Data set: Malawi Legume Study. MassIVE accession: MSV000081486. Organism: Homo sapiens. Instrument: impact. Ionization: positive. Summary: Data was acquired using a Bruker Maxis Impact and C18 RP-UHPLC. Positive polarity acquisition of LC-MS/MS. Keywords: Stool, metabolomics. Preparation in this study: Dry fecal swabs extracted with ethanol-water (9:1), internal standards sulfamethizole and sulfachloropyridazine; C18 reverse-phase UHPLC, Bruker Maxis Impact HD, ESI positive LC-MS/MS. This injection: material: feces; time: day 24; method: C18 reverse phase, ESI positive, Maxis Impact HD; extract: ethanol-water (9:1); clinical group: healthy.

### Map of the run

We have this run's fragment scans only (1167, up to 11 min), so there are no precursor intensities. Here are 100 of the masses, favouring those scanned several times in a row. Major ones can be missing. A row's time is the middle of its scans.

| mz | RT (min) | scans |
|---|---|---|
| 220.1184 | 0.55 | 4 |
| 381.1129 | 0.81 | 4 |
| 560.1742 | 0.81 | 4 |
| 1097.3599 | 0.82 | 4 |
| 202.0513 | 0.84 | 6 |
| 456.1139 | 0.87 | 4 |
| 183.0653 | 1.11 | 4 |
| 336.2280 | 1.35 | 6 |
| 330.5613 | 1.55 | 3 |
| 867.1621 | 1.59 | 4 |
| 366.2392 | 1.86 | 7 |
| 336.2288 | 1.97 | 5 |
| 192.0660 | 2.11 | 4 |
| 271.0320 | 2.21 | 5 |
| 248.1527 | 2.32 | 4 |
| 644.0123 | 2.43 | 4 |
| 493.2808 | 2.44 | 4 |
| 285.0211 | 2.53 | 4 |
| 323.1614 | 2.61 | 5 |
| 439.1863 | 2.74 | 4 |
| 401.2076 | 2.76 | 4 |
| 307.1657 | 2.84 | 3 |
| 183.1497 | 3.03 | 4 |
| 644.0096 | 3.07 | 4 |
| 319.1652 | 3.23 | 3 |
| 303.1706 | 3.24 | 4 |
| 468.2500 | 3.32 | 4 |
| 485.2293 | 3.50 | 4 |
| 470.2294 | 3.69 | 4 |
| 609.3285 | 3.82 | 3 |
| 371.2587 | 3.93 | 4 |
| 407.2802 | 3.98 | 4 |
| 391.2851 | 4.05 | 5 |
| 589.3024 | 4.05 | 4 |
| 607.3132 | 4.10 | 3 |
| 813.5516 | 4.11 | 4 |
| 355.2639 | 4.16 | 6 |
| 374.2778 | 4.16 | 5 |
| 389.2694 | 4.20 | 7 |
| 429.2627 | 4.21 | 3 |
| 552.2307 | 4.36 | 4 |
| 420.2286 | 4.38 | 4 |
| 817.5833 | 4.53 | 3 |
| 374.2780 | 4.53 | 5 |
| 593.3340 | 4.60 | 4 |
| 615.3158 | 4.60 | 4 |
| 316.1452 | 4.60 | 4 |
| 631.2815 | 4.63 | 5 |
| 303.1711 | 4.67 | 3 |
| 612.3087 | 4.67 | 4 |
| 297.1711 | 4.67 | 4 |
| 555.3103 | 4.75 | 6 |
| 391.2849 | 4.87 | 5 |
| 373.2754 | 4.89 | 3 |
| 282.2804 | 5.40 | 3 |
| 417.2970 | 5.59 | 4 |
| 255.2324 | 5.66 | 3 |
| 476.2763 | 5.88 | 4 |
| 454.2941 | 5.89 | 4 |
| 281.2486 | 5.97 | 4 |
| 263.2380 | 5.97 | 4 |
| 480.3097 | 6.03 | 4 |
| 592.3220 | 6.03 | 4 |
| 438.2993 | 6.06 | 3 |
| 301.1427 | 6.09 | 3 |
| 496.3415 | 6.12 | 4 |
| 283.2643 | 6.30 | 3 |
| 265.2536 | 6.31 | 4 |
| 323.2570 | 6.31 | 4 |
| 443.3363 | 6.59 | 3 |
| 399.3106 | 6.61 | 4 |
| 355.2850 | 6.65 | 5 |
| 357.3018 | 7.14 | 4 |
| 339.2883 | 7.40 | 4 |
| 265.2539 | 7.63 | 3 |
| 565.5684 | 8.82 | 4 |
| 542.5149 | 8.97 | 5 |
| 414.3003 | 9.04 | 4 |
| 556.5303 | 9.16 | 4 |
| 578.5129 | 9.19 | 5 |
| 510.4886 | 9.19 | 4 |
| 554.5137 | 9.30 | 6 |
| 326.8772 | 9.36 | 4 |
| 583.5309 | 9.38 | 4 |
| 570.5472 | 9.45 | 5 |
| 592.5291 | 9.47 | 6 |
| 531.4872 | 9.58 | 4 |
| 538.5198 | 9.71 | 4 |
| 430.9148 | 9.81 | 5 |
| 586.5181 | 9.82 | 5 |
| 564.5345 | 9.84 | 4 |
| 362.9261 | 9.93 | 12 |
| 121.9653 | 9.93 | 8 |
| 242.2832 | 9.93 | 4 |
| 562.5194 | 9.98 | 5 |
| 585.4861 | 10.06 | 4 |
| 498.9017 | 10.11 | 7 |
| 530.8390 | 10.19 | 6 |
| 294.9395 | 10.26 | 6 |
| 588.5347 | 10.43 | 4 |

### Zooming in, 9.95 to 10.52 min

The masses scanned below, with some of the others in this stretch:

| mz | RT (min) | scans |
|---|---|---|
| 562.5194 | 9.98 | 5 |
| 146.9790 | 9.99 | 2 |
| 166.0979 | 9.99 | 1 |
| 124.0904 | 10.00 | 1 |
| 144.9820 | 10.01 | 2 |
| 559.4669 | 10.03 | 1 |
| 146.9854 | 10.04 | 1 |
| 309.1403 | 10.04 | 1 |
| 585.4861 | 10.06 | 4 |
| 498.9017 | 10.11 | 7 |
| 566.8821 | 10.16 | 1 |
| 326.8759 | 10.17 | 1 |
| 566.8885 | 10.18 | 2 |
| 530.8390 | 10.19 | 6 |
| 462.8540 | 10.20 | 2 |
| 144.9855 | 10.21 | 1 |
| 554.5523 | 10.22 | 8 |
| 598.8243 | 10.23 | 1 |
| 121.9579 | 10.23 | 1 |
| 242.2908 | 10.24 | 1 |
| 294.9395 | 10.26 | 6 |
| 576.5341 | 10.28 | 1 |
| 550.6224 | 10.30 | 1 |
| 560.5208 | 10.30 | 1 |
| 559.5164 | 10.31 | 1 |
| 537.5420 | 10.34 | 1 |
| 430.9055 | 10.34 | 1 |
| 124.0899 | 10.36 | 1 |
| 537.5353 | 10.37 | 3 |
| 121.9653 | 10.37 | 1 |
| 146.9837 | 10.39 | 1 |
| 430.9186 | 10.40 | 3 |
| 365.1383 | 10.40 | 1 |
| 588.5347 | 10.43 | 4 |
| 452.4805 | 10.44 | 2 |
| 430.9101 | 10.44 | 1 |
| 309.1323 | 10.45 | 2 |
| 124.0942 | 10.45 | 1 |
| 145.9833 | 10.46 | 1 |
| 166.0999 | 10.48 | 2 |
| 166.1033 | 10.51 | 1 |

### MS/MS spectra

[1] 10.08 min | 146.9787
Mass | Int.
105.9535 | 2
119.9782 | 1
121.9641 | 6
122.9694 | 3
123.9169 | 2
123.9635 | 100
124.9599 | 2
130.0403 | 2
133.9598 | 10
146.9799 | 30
Reads as inorganic or metal-containing ion.

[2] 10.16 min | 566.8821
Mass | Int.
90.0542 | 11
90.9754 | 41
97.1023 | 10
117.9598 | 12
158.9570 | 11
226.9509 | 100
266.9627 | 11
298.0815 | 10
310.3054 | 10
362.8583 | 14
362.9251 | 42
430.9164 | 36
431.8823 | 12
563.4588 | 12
Reads as inorganic or metal-containing ion. This scan alone may not settle the call.

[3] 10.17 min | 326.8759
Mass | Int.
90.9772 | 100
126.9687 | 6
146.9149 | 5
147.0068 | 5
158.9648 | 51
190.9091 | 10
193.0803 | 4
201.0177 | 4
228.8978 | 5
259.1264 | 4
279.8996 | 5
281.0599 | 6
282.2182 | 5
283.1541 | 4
Reads as salt cluster ion (C2H6O6Cl2Na4K+).

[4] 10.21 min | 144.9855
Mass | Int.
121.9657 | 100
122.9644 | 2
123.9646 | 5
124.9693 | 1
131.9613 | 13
Tentative composition C5H2N2NaS+. Much of the strong signal is not assigned to this ion.

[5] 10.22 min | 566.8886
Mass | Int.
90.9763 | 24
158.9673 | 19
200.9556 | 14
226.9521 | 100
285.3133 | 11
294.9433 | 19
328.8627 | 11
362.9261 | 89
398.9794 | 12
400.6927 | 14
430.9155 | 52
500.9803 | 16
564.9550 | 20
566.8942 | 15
Reads as salt cluster ion. This scan alone may not settle the call.

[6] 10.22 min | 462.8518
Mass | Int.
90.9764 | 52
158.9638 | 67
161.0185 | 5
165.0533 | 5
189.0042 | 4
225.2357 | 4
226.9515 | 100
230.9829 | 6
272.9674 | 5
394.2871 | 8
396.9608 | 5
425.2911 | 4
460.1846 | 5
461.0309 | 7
Reads as inorganic or metal-containing ion.

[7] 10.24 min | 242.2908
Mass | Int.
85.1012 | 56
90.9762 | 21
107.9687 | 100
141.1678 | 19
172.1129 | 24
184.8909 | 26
Not annotated.

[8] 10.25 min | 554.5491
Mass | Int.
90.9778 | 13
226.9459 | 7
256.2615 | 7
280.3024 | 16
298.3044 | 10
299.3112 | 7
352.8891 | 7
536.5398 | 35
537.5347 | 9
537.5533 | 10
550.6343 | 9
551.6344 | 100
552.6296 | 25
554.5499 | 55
Tentative composition C35H72NO3+. This scan alone may not settle the call. Much of the strong signal is not assigned to this ion.

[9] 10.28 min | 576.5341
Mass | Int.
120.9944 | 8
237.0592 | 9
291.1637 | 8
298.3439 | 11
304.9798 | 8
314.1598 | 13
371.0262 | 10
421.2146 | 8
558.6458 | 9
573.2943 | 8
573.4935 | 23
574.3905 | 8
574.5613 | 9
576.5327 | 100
Tentative composition C35H71NNaO3+. This ion alone may not settle the call.

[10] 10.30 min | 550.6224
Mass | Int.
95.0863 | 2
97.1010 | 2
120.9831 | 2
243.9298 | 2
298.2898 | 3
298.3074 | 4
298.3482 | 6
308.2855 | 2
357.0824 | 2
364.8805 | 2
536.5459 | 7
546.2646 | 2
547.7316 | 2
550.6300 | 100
Small ions: 97.1010 C7H13+, 95.0863 C7H11+.

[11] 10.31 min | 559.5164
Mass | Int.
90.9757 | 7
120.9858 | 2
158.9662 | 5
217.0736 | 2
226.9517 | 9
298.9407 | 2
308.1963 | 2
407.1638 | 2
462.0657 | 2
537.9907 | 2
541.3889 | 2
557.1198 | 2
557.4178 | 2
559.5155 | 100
Tentative composition C34H68N2NaO2+. This ion alone may not settle the call.

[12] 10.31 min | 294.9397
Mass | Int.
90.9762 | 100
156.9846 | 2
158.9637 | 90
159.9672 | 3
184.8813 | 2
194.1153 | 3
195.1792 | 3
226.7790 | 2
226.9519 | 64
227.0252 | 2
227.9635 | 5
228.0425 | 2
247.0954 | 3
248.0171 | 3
Reads as salt cluster ion.

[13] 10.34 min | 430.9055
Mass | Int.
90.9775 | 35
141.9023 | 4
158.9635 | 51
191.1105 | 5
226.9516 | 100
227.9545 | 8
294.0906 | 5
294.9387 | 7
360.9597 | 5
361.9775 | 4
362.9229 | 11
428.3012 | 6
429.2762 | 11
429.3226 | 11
Reads as inorganic or metal-containing ion.

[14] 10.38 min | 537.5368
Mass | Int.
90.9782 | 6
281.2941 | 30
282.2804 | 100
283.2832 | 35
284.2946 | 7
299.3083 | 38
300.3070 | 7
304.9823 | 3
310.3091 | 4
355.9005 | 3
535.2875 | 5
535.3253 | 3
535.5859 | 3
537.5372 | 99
Tentatively N-[2-(hexadecanoylamino)ethyl]hexadecanamide, CCCCCCCCCCCCCCCC(=O)NCCNC(=O)CCCCCCCCCCCCCCC or a related isomer (C34H68N2O2, [M+H]+). Likely class: Fatty Acyls. This scan alone may not settle the call.
Peak formulas, by exact mass: m/z 537.5372 C34H69N2O2+ (precursor); m/z 299.3083 C18H39N2O+; m/z 284.2946 C18H38NO+; m/z 282.2804 C18H36NO+; m/z 281.2941 C18H37N2+

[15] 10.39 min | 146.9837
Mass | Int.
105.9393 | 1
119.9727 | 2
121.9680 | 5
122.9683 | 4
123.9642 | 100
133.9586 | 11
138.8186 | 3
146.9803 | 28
Reads as inorganic or metal-containing ion.

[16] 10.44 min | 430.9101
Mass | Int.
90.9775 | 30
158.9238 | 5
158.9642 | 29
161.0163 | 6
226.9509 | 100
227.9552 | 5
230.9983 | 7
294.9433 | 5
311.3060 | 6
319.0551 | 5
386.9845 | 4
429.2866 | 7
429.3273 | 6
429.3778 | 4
Reads as salt cluster ion.

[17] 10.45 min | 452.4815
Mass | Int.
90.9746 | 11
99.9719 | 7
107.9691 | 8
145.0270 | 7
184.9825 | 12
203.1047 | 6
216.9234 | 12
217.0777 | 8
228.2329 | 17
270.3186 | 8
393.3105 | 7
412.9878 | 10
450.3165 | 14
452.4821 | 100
Tentative composition C30H62NO+. This scan alone may not settle the call.

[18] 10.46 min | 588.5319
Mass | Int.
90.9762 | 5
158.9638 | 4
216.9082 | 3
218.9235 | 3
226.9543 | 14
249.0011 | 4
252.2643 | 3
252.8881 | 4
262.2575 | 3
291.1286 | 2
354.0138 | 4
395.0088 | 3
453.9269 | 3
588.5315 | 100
Tentative composition C38H70NO3+. This scan alone may not settle the call.

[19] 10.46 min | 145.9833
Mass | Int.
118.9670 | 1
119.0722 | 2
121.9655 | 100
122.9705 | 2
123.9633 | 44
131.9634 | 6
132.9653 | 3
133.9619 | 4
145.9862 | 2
Reads as inorganic or metal-containing ion.

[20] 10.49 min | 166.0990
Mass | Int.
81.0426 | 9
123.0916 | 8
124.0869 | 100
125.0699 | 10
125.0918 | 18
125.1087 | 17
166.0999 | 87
Small ions: 123.0916 C7H11N2+.

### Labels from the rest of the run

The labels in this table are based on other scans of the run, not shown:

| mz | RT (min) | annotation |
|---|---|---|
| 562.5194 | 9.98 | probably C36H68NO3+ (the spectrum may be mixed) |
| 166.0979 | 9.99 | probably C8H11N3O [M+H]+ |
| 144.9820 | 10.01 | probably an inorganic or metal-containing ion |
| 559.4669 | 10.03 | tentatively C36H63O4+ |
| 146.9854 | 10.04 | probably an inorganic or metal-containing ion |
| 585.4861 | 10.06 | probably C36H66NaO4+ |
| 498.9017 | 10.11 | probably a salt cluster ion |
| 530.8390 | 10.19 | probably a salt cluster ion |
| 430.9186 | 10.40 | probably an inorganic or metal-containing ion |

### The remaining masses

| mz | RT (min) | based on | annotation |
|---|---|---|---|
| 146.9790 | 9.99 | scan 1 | probably an inorganic or metal-containing ion |
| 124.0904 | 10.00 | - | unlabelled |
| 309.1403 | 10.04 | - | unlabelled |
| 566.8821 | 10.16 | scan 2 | probably an inorganic or metal-containing ion |
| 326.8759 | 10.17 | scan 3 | probably a salt cluster ion |
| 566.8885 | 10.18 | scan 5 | probably a salt cluster ion |
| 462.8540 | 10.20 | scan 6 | probably an inorganic or metal-containing ion |
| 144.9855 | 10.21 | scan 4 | tentatively C5H2N2NaS+ (the spectrum may be mixed) |
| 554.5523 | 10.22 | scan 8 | tentatively C35H72NO3+ (the spectrum may be mixed) |
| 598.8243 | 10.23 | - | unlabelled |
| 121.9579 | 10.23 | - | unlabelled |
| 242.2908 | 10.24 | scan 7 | unlabelled |
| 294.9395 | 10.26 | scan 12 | probably a salt cluster ion |
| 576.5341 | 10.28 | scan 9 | tentatively C35H71NNaO3+ |
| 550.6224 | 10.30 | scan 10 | unlabelled |
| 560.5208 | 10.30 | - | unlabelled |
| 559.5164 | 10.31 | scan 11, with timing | probably [M+Na]+ of the molecule that gives 537.5353 (tentatively N-[2-(hexadecanoylamino)ethyl]hexadecanamide or an isomer), usually a lab contaminant |
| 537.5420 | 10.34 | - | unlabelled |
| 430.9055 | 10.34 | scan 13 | probably an inorganic or metal-containing ion |
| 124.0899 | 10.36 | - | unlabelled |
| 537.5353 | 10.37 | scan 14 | tentatively N-[2-(hexadecanoylamino)ethyl]hexadecanamide or an isomer, C34H68N2O2 [M+H]+, usually a lab contaminant |
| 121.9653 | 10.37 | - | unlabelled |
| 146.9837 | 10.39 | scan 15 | probably an inorganic or metal-containing ion |
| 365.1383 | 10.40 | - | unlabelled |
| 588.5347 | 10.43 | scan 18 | tentatively C38H70NO3+ |
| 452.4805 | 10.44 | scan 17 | tentatively C30H62NO+ |
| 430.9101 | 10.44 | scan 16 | probably a salt cluster ion |
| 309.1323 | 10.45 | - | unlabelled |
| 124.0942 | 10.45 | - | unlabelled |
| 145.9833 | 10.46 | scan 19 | probably an inorganic or metal-containing ion |
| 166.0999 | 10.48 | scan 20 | unlabelled |
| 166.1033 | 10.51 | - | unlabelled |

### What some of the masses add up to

- At 10.37 min, 2 masses probably come from one molecule, tentatively N-[2-(hexadecanoylamino)ethyl]hexadecanamide or an isomer (C34H68N2O2), usually a lab contaminant: 537.5353 [M+H]+ and 559.5164 [M+Na]+.